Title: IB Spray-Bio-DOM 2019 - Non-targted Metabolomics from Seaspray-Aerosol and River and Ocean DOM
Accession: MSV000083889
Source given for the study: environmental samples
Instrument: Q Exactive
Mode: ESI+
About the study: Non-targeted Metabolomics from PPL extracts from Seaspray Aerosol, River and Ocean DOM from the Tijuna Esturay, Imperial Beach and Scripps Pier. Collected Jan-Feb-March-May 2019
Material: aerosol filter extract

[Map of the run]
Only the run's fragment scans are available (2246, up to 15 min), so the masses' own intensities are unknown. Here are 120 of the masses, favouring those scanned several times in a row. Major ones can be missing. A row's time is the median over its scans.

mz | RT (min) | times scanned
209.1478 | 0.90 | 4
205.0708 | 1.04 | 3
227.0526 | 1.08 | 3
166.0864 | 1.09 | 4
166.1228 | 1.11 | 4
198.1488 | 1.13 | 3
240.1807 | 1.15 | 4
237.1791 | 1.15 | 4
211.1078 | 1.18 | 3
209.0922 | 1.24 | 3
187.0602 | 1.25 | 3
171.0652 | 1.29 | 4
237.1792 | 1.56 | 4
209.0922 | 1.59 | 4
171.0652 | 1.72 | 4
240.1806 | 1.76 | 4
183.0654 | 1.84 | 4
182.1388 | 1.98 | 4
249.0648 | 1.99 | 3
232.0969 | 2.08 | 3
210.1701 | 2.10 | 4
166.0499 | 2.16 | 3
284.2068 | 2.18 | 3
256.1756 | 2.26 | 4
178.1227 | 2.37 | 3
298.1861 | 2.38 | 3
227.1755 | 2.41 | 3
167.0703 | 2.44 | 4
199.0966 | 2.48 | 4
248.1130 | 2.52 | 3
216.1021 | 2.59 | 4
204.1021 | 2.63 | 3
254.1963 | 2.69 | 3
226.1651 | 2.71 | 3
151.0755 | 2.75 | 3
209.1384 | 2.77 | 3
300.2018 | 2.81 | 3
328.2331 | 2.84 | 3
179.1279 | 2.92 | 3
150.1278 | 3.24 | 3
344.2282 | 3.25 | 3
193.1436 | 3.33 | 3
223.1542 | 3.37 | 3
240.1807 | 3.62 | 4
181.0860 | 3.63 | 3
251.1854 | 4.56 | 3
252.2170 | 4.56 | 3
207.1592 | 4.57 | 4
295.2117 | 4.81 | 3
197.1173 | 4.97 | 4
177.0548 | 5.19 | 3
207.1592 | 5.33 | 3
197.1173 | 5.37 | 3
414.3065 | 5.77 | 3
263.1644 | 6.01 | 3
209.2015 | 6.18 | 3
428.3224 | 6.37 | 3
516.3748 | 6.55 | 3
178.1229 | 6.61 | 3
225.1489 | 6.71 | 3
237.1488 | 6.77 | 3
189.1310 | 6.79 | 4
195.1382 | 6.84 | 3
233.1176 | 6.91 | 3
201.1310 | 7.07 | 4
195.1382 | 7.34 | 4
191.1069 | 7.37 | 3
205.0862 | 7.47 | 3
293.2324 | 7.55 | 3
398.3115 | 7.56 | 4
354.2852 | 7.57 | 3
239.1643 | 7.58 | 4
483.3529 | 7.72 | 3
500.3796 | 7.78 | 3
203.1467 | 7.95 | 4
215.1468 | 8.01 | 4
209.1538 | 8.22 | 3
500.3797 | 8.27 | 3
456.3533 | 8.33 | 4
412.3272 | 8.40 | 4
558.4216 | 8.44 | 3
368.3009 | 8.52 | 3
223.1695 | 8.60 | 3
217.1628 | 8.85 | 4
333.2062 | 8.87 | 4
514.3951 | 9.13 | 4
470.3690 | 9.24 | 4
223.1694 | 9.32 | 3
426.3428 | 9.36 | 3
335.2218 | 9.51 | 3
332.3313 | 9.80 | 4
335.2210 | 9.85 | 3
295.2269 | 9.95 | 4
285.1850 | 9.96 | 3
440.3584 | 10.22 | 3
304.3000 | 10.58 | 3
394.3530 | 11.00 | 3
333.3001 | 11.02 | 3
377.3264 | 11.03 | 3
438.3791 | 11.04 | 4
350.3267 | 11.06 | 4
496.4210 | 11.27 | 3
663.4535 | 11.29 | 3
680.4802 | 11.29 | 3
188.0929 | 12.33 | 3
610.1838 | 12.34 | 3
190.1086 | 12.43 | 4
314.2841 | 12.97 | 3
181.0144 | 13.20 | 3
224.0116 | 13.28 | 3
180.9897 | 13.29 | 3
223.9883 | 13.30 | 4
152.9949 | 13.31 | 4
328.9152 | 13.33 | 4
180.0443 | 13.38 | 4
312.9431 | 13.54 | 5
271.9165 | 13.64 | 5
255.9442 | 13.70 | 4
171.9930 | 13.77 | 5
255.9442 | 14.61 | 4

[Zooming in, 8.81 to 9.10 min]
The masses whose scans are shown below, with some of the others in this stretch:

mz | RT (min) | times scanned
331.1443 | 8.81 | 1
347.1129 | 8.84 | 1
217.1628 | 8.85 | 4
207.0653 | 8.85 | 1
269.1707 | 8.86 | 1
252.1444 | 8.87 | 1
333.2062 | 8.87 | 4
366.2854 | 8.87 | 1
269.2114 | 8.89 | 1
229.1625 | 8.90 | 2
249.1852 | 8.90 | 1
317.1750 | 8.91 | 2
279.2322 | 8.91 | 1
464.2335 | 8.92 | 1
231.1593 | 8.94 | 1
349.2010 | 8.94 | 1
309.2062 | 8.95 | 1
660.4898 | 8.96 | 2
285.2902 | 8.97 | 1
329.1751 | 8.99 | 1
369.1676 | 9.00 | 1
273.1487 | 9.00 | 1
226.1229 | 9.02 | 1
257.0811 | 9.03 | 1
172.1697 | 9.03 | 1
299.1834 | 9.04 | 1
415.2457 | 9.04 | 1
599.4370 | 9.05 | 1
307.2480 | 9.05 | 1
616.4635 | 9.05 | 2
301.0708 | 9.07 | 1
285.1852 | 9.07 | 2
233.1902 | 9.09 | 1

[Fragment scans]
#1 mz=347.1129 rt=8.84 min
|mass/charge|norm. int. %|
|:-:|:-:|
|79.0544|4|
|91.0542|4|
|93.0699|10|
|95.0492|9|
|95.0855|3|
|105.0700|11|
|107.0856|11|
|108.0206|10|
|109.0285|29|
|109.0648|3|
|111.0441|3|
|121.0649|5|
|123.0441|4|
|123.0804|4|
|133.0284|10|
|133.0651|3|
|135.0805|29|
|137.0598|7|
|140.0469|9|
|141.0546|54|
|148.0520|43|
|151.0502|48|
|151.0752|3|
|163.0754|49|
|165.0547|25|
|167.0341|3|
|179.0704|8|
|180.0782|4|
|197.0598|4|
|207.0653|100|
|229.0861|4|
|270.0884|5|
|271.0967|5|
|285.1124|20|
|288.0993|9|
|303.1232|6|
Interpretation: C18H19O7+; most likely C18H18O7 as [M+H]+. No structure assigned. Estimated probability 0.83.
Peaks: 303.1232 = C17H19O5+ (loss of CO2); 285.1124 = C17H17O4+ (loss of CH2O3); 271.0967 = C16H15O4+ (loss of C2H4O3); 207.0653 = C11H11O4+; 197.0598 = C13H9O2+; 179.0704 = C10H11O3+; 165.0547 = C9H9O3+; 163.0754 = C10H11O2+; 148.0520 = C9H8O2+•; 141.0546 = C7H9O3+; 137.0598 = C8H9O2+; 135.0805 = C9H11O+; 133.0284 = C8H5O2+; 123.0804 = C8H11O+; 123.0441 = C7H7O2+; 121.0649 = C8H9O+; 109.0285 = C6H5O2+; 107.0856 = C8H11+; 105.0700 = C8H9+; 95.0492 = C6H7O+; 93.0699 = C7H9+

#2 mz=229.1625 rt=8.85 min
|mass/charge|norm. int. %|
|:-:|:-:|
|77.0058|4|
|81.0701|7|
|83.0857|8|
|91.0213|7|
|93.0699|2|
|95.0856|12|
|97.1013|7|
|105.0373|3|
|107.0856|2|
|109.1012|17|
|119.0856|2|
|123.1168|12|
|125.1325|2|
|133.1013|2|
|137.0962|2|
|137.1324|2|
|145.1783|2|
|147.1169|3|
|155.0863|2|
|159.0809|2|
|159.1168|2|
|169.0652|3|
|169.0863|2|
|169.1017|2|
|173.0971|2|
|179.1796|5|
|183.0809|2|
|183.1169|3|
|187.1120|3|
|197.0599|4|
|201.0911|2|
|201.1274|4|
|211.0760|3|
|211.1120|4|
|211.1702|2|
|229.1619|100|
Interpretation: Ion formula probably C13H25OS+. Estimated probability 0.67.
Peaks: 229.1619 = C13H25OS+ (precursor); 179.1796 = C13H23+ (loss of H2OS); 147.1169 = C11H15+; 137.1324 = C10H17+ (loss of C3H8OS); 137.0962 = C9H13O+; 133.1013 = C10H13+; 125.1325 = C9H17+; 123.1168 = C9H15+; 119.0856 = C9H11+; 109.1012 = C8H13+; 107.0856 = C8H11+; 105.0373 = C4H9OS+; 97.1013 = C7H13+; 95.0856 = C7H11+; 93.0699 = C7H9+; 91.0213 = C3H7OS+; 83.0857 = C6H11+; 81.0701 = C6H9+; 77.0058 = C2H5OS+

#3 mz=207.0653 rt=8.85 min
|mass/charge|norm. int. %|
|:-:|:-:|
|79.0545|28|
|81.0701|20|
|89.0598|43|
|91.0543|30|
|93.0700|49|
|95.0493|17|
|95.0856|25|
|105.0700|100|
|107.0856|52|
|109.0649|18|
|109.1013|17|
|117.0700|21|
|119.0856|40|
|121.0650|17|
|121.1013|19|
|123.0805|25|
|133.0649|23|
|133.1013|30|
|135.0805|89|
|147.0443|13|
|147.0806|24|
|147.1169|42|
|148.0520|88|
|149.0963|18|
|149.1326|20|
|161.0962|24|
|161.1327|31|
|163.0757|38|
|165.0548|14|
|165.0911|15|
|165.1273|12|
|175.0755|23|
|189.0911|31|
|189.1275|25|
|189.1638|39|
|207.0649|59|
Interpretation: Composition C11H11O4+; not identified further. Estimated probability 0.99.
Peaks: 207.0649 = C11H11O4+ (precursor); 165.0548 = C9H9O3+ (loss of C2H2O); 163.0757 = C10H11O2+ (loss of CO2); 148.0520 = C9H8O2+•; 147.0443 = C9H7O2+ (loss of C2H4O2); 135.0805 = C9H11O+ (loss of C2O3); 133.0649 = C9H9O+ (loss of C2H2O3); 123.0805 = C8H11O+ (loss of C3O3); 121.0650 = C8H9O+ (loss of C3H2O3); 119.0856 = C9H11+ (loss of C2O4); 117.0700 = C9H9+ (loss of C2H2O4); 109.0649 = C7H9O+ (loss of C4H2O3); 107.0856 = C8H11+ (loss of C3O4); 105.0700 = C8H9+; 95.0493 = C6H7O+; 93.0700 = C7H9+; 91.0543 = C7H7+; 79.0545 = C6H7+

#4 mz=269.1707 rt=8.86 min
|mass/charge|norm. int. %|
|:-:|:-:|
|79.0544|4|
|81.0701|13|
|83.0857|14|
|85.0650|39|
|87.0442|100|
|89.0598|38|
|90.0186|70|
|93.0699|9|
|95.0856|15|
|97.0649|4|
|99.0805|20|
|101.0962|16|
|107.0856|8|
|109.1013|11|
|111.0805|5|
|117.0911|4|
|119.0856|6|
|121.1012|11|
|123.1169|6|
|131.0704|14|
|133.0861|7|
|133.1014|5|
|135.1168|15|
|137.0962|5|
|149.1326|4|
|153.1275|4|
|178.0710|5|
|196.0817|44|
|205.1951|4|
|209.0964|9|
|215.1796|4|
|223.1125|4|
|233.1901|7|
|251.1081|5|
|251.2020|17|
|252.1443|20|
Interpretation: C10H25N2O6+; most likely C10H21NO6 as [M+NH4]+. No structure assigned. Estimated probability 0.97.
Peaks: 252.1443 = C10H22NO6+ (loss of NH3); 196.0817 = C6H14NO6+ (loss of C4H11N); 137.0962 = C9H13O+; 133.0861 = C6H13O3+; 131.0704 = C6H11O3+; 123.1169 = C9H15+; 119.0856 = C9H11+; 117.0911 = C6H13O2+; 111.0805 = C7H11O+; 109.1013 = C8H13+; 107.0856 = C8H11+; 101.0962 = C6H13O+; 99.0805 = C6H11O+; 97.0649 = C6H9O+; 95.0856 = C7H11+; 93.0699 = C7H9+; 90.0186 = C2H4NO3+; 89.0598 = C4H9O2+; 87.0442 = C4H7O2+; 85.0650 = C5H9O+; 83.0857 = C6H11+; 81.0701 = C6H9+; 79.0544 = C6H7+

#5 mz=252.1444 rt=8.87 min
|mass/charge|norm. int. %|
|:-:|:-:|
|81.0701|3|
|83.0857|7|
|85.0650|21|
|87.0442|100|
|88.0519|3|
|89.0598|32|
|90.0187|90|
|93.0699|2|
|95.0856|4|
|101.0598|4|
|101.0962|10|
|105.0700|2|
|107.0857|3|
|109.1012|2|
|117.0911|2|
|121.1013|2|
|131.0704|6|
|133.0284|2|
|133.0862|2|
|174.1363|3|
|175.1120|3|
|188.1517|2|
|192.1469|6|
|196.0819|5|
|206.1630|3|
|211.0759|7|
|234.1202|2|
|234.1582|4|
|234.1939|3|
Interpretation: Elutes with scan 4, and the two masses fit one molecule, C10H21NO6, as [M+NH4]+ there and [M+H]+ here. So this ion is probably C10H22NO6+.
Peaks: 196.0819 = C6H14NO6+ (loss of C4H8); 131.0704 = C6H11O3+; 101.0962 = C6H13O+; 95.0856 = C7H11+; 90.0187 = C2H4NO3+; 89.0598 = C4H9O2+; 87.0442 = C4H7O2+; 85.0650 = C5H9O+; 83.0857 = C6H11+
Ranked candidates for C10H18O6 [M+NH4]+: Triethylene glycol diacetate, CC(=O)OCCOCCOCCOC(C)=O: 0.15; something else: 0.85

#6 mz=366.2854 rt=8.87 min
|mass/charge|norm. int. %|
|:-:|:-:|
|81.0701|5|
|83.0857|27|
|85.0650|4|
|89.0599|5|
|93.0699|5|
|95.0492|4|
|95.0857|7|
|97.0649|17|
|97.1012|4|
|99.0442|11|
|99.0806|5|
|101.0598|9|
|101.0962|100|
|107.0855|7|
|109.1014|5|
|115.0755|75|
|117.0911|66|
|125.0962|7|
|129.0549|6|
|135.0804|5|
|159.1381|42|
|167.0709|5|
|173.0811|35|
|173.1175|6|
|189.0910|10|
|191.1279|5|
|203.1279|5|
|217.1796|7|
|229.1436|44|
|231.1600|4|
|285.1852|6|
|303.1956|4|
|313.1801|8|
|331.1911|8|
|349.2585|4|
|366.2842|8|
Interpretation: C18H40NO6+; most likely C18H36O6 as [M+NH4]+. No structure assigned. Estimated probability 0.96.
Peaks: 366.2842 = C18H40NO6+ (precursor); 217.1796 = C12H25O3+; 191.1279 = C9H19O4+; 173.1175 = C9H17O3+; 173.0811 = C8H13O4+; 167.0709 = C9H11O3+; 159.1381 = C9H19O2+; 135.0804 = C9H11O+; 129.0549 = C6H9O3+; 125.0962 = C8H13O+; 117.0911 = C6H13O2+; 115.0755 = C6H11O2+; 109.1014 = C8H13+; 107.0855 = C8H11+; 101.0962 = C6H13O+; 101.0598 = C5H9O2+; 99.0806 = C6H11O+; 99.0442 = C5H7O2+; 97.1012 = C7H13+; 97.0649 = C6H9O+; 95.0857 = C7H11+; 95.0492 = C6H7O+; 93.0699 = C7H9+; 89.0599 = C4H9O2+; 85.0650 = C5H9O+; 83.0857 = C6H11+; 81.0701 = C6H9+

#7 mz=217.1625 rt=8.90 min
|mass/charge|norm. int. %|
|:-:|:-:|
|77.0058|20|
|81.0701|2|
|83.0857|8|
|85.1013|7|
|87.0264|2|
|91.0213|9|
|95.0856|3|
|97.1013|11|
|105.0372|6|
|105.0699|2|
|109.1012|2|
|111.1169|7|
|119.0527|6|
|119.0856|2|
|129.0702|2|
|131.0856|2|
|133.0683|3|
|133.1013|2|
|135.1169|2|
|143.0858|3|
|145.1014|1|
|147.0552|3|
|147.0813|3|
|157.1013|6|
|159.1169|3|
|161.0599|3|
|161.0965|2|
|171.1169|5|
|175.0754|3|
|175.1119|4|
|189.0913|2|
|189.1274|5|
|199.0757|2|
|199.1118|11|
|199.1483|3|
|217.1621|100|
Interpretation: C12H25OS+; most likely C12H24OS as [M+H]+. No structure assigned. Estimated probability 0.91.
Peaks: 217.1621 = C12H25OS+ (precursor); 135.1169 = C10H15+; 133.0683 = C6H13OS+ (loss of C6H12); 119.0527 = C5H11OS+ (loss of C7H14); 111.1169 = C8H15+; 109.1012 = C8H13+; 105.0372 = C4H9OS+; 97.1013 = C7H13+; 95.0856 = C7H11+; 91.0213 = C3H7OS+; 87.0264 = C4H7S+; 85.1013 = C6H13+; 83.0857 = C6H11+; 81.0701 = C6H9+; 77.0058 = C2H5OS+

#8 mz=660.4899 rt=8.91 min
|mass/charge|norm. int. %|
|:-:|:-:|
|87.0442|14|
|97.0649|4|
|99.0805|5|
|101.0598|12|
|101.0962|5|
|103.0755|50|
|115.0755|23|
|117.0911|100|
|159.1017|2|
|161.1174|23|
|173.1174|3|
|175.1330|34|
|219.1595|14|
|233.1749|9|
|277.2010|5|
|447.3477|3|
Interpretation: C32H70NO12+; most likely C32H66O12 as [M+NH4]+. No structure assigned. Estimated probability 0.98.
Peaks: 277.2010 = C14H29O5+; 233.1749 = C12H25O4+; 219.1595 = C11H23O4+; 175.1330 = C9H19O3+; 161.1174 = C8H17O3+; 117.0911 = C6H13O2+; 115.0755 = C6H11O2+; 103.0755 = C5H11O2+; 101.0962 = C6H13O+; 101.0598 = C5H9O2+; 99.0805 = C6H11O+; 97.0649 = C6H9O+; 87.0442 = C4H7O2+
Ranked candidates for C32H66O12 [M+NH4]+: CC(O)COC(C)COC(C)COC(C)COC(C)COC(C)COC(C)COC(C)COC(C)COC(C)COCCO (in silico): 0.08; CC(CO)OCC(C)OCC(C)OCC(C)OCC(C)OCC(C)OCC(C)OCC(C)OCC(C)OCC(C)OCCO (in silico): 0.06; CCOCC(O)COC(C)COC(C)COC(C)COC(C)COC(C)COC(C)COC(C)COC(C)COC(C)CO: 0.04; something else: 0.82

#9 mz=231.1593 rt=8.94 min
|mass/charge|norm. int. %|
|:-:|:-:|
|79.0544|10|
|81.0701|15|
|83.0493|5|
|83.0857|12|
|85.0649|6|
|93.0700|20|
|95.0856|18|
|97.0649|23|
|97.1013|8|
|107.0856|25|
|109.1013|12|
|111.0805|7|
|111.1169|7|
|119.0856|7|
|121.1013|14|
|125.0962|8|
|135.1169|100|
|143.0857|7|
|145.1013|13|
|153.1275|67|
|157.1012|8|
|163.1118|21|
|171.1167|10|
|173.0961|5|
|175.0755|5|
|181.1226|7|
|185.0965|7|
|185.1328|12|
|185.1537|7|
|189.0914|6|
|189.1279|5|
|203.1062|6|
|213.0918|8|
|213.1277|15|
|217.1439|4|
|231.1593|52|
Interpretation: Tentatively 11-methoxy-11-oxoundecanoic acid, COC(=O)CCCCCCCCCC(=O)O or a related isomer (C12H22O4, [M+H]+). Estimated probability 0.51.
Peaks: 231.1593 = C12H23O4+ (precursor); 217.1439 = C11H21O4+ (loss of CH2); 185.1537 = C11H21O2+ (loss of CH2O2); 181.1226 = C11H17O2+; 163.1118 = C11H15O+; 153.1275 = C10H17O+ (loss of C2H6O3); 145.1013 = C11H13+; 143.0857 = C11H11+; 135.1169 = C10H15+; 125.0962 = C8H13O+; 119.0856 = C9H11+; 111.1169 = C8H15+; 111.0805 = C7H11O+; 109.1013 = C8H13+; 107.0856 = C8H11+; 97.1013 = C7H13+; 97.0649 = C6H9O+; 95.0856 = C7H11+; 93.0700 = C7H9+; 85.0649 = C5H9O+; 83.0857 = C6H11+; 83.0493 = C5H7O+; 81.0701 = C6H9+; 79.0544 = C6H7+
Ranked candidates for C12H22O4 [M+H]+: 11-methoxy-11-oxoundecanoic acid, COC(=O)CCCCCCCCCC(=O)O: 0.16; Dodecanedioic acid, O=C(O)CCCCCCCCCCC(=O)O: 0.13; something else: 0.71

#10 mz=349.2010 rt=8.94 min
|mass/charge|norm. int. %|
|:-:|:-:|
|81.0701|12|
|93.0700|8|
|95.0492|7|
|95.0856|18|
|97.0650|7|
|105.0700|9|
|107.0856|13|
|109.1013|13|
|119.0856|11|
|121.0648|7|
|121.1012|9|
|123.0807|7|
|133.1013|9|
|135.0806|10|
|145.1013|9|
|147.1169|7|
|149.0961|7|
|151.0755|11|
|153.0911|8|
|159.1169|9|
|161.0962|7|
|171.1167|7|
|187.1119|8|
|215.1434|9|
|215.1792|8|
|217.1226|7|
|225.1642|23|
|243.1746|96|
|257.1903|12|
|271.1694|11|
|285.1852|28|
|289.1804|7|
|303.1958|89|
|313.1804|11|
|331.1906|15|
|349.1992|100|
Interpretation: C20H29O5+; most likely C20H28O5 as [M+H]+. No structure assigned. Estimated probability 0.92.
Peaks: 349.1992 = C20H29O5+ (precursor); 331.1906 = C20H27O4+ (loss of H2O); 313.1804 = C20H25O3+ (loss of 2 H2O); 303.1958 = C19H27O3+ (loss of CH2O2); 289.1804 = C18H25O3+ (loss of C2H4O2); 285.1852 = C19H25O2+ (loss of CH2O2 + H2O); 271.1694 = C18H23O2+ (loss of C2H6O3); 257.1903 = C18H25O+ (loss of C2H4O4); 243.1746 = C17H23O+; 225.1642 = C17H21+; 217.1226 = C14H17O2+; 215.1792 = C16H23+; 215.1434 = C15H19O+; 187.1119 = C13H15O+; 171.1167 = C13H15+; 161.0962 = C11H13O+; 159.1169 = C12H15+; 153.0911 = C9H13O2+; 151.0755 = C9H11O2+; 149.0961 = C10H13O+; 147.1169 = C11H15+; 145.1013 = C11H13+; 135.0806 = C9H11O+; 133.1013 = C10H13+; 123.0807 = C8H11O+; 121.0648 = C8H9O+; 119.0856 = C9H11+; 109.1013 = C8H13+; 107.0856 = C8H11+; 105.0700 = C8H9+; 97.0650 = C6H9O+; 95.0856 = C7H11+; 95.0492 = C6H7O+; 93.0700 = C7H9+; 81.0701 = C6H9+

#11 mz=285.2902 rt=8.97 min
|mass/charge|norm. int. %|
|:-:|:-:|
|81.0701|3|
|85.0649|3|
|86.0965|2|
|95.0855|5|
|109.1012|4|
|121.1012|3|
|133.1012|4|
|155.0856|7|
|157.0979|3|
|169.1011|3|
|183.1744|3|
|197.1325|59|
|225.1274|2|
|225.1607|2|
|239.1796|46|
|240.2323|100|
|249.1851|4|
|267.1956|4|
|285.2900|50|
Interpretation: [M+H]+ of C17H36N2O; probably N-[3-(Dimethylamino)propyl]dodecanamide, CCCCCCCCCCCC(=O)NCCCN(C)C or a near isomer.

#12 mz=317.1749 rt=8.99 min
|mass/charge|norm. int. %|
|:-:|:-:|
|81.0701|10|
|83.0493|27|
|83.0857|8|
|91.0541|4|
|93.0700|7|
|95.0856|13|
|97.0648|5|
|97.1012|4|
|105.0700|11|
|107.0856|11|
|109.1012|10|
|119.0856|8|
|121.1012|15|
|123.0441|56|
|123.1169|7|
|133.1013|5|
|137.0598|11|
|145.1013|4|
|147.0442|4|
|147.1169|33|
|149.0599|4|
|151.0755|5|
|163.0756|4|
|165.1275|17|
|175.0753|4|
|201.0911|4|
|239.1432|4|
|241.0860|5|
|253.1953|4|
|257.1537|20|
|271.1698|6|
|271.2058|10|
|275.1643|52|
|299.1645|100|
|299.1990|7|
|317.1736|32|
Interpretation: Composition C19H25O4+; not identified further. Estimated probability 0.99.
Peaks: 317.1736 = C19H25O4+ (precursor); 299.1645 = C19H23O3+ (loss of H2O); 275.1643 = C17H23O3+ (loss of C2H2O); 271.1698 = C18H23O2+ (loss of CH2O2); 257.1537 = C17H21O2+ (loss of C2H4O2); 201.0911 = C13H13O2+; 175.0753 = C11H11O2+; 165.1275 = C11H17O+; 163.0756 = C10H11O2+; 151.0755 = C9H11O2+; 149.0599 = C9H9O2+; 147.1169 = C11H15+; 147.0442 = C9H7O2+; 145.1013 = C11H13+; 137.0598 = C8H9O2+; 133.1013 = C10H13+; 123.1169 = C9H15+; 123.0441 = C7H7O2+; 119.0856 = C9H11+; 109.1012 = C8H13+; 107.0856 = C8H11+; 105.0700 = C8H9+; 97.1012 = C7H13+; 97.0648 = C6H9O+; 95.0856 = C7H11+; 93.0700 = C7H9+; 83.0857 = C6H11+; 83.0493 = C5H7O+; 81.0701 = C6H9+

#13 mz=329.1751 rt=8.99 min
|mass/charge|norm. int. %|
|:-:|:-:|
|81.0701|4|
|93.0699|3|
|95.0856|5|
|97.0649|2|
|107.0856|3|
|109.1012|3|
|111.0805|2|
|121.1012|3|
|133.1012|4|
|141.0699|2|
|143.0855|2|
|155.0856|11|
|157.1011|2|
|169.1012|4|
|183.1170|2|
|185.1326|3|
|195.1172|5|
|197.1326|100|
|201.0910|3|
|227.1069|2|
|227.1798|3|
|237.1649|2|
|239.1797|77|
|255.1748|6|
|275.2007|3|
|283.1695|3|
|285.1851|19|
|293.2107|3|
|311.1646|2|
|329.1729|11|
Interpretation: Composition C20H25O4+; not identified further. Estimated probability 0.99.
Peaks: 329.1729 = C20H25O4+ (precursor); 285.1851 = C19H25O2+ (loss of CO2); 255.1748 = C18H23O+ (loss of C2H2O3); 239.1797 = C18H23+ (loss of C2H2O4); 197.1326 = C15H17+; 195.1172 = C15H15+; 169.1012 = C13H13+; 155.0856 = C12H11+; 95.0856 = C7H11+; 81.0701 = C6H9+

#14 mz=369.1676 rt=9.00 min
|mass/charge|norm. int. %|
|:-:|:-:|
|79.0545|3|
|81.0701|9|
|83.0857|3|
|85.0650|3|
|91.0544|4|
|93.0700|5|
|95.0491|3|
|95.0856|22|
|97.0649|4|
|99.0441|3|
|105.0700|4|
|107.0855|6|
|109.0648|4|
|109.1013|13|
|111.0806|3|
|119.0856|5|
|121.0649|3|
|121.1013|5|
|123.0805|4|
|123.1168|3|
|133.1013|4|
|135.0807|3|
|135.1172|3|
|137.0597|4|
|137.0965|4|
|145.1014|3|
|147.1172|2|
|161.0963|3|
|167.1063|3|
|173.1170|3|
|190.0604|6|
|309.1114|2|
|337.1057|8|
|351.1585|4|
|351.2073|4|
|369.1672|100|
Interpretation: C20H26NaO5+; most likely C20H26O5 as [M+Na]+. No structure assigned. Estimated probability 0.82.
Peaks: 369.1672 = C20H26NaO5+ (precursor); 190.0604 = C9H11NaO3+•; 173.1170 = C9H17O3+; 167.1063 = C10H15O2+; 161.0963 = C11H13O+; 147.1172 = C11H15+; 145.1014 = C11H13+; 137.0965 = C9H13O+; 137.0597 = C8H9O2+; 135.1172 = C10H15+; 135.0807 = C9H11O+; 133.1013 = C10H13+; 123.1168 = C9H15+; 123.0805 = C8H11O+; 121.0649 = C8H9O+; 119.0856 = C9H11+; 111.0806 = C7H11O+; 109.1013 = C8H13+; 109.0648 = C7H9O+; 107.0855 = C8H11+; 105.0700 = C8H9+; 99.0441 = C5H7O2+; 97.0649 = C6H9O+; 95.0856 = C7H11+; 95.0491 = C6H7O+; 93.0700 = C7H9+; 91.0544 = C7H7+; 85.0650 = C5H9O+; 83.0857 = C6H11+; 81.0701 = C6H9+; 79.0545 = C6H7+

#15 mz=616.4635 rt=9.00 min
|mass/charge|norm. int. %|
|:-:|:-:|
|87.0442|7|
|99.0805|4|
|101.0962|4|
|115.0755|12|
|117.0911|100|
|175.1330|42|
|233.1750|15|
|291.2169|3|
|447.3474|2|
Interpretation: PPG (10), CC(O)COC(C)COC(C)COC(C)COC(C)COC(C)COC(C)COC(C)COC(C)COC(C)CO or a close isomer (C30H62O11, [M+NH4]+). Estimated probability 0.95. Likely class: Organooxygen compounds.
Peaks: 233.1750 = C12H25O4+; 175.1330 = C9H19O3+; 117.0911 = C6H13O2+; 115.0755 = C6H11O2+; 101.0962 = C6H13O+; 99.0805 = C6H11O+; 87.0442 = C4H7O2+
Ranked candidates for C30H62O11 [M+NH4]+: PPG (10), CC(O)COC(C)COC(C)COC(C)COC(C)COC(C)COC(C)COC(C)COC(C)COC(C)CO: 0.48; CC(O)COC(C)COC(C)COC(C)COC(C)COCC(C)OCC(C)OCC(C)OCC(C)OCC(C)O: 0.10; something else: 0.42

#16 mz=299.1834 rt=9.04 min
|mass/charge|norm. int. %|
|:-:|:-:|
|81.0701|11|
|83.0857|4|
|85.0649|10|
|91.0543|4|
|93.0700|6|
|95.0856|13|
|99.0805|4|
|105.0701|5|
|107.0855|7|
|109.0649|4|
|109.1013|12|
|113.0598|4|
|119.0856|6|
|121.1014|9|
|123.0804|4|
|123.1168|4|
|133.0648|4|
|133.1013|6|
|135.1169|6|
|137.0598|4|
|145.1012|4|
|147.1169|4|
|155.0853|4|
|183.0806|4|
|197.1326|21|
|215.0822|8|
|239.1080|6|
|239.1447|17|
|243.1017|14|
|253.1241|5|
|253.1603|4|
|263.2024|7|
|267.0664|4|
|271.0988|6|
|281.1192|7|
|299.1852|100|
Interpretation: By mass alone: 155.0853 C12H11+, 147.1169 C11H15+, 145.1012 C11H13+, 135.1169 C10H15+, 133.1013 C10H13+, 123.1168 C9H15+, 123.0804 C8H11O+, 119.0856 C9H11+, 109.1013 C8H13+, 109.0649 C7H9O+, 107.0855 C8H11+, 105.0701 C8H9+, 99.0805 C6H11O+, 95.0856 C7H11+, 93.0700 C7H9+, 91.0543 C7H7+, 85.0649 C5H9O+, 83.0857 C6H11+, 81.0701 C6H9+. Commonly read as 91.0543 (benzyl or tropylium), though other structures fit.

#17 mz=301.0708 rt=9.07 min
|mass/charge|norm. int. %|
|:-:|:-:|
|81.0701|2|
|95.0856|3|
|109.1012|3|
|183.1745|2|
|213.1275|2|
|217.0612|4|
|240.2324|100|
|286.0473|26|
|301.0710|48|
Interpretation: Ion formula probably C16H13O6+. This spectrum alone may not be enough to confirm it. Some main peaks are unassigned, so the spectrum may be mixed.

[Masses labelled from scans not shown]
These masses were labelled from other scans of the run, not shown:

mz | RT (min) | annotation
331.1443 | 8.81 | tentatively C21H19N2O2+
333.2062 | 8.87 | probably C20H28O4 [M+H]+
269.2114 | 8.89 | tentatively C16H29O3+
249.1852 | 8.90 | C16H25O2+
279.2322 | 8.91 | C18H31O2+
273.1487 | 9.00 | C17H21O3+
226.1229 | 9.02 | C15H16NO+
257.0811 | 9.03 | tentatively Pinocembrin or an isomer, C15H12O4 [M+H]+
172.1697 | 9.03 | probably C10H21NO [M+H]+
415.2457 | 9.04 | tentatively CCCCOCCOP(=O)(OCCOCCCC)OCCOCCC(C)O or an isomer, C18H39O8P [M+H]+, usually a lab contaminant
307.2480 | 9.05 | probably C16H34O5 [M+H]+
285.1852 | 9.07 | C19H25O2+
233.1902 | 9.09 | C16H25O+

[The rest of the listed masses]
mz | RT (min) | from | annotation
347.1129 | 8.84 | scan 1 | probably C18H18O7 [M+H]+
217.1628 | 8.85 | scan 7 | probably C12H24OS [M+H]+
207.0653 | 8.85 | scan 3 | C11H11O4+
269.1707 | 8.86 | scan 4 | probably C10H21NO6 [M+NH4]+
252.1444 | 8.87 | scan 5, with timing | probably [M+H]+ of the molecule that gives 269.1707 (C10H21NO6)
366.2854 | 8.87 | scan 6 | probably C18H36O6 [M+NH4]+
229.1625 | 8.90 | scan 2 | tentatively C13H25OS+
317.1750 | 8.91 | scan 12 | C19H25O4+
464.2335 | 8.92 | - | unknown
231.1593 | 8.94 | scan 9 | tentatively 11-methoxy-11-oxoundecanoic acid or an isomer, C12H22O4 [M+H]+
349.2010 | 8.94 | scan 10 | probably C20H28O5 [M+H]+
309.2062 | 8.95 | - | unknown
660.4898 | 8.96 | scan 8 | probably C32H66O12 [M+NH4]+
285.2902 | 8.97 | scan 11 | likely N-[3-(Dimethylamino)propyl]dodecanamide or an isomer, C17H36N2O [M+H]+, usually a lab contaminant
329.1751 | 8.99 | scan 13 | C20H25O4+
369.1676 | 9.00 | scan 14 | probably C20H26O5 [M+Na]+
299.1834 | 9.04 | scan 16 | unknown
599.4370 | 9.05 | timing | probably [M+H]+ of the molecule that gives 616.4635 (PPG (10) or an isomer), usually a lab contaminant
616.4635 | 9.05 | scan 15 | PPG (10) or an isomer, C30H62O11 [M+NH4]+, usually a lab contaminant
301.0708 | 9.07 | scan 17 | tentatively C16H13O6+ (the spectrum may be mixed)

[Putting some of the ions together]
- At 8.86 min, 2 masses probably come from one molecule, C10H21NO6: 269.1707 [M+NH4]+ and 252.1444 [M+H]+.
- At 9.05 min, 2 masses probably come from one molecule, PPG (10) or an isomer (C30H62O11), usually a lab contaminant: 616.4635 [M+NH4]+ and 599.4370 [M+H]+.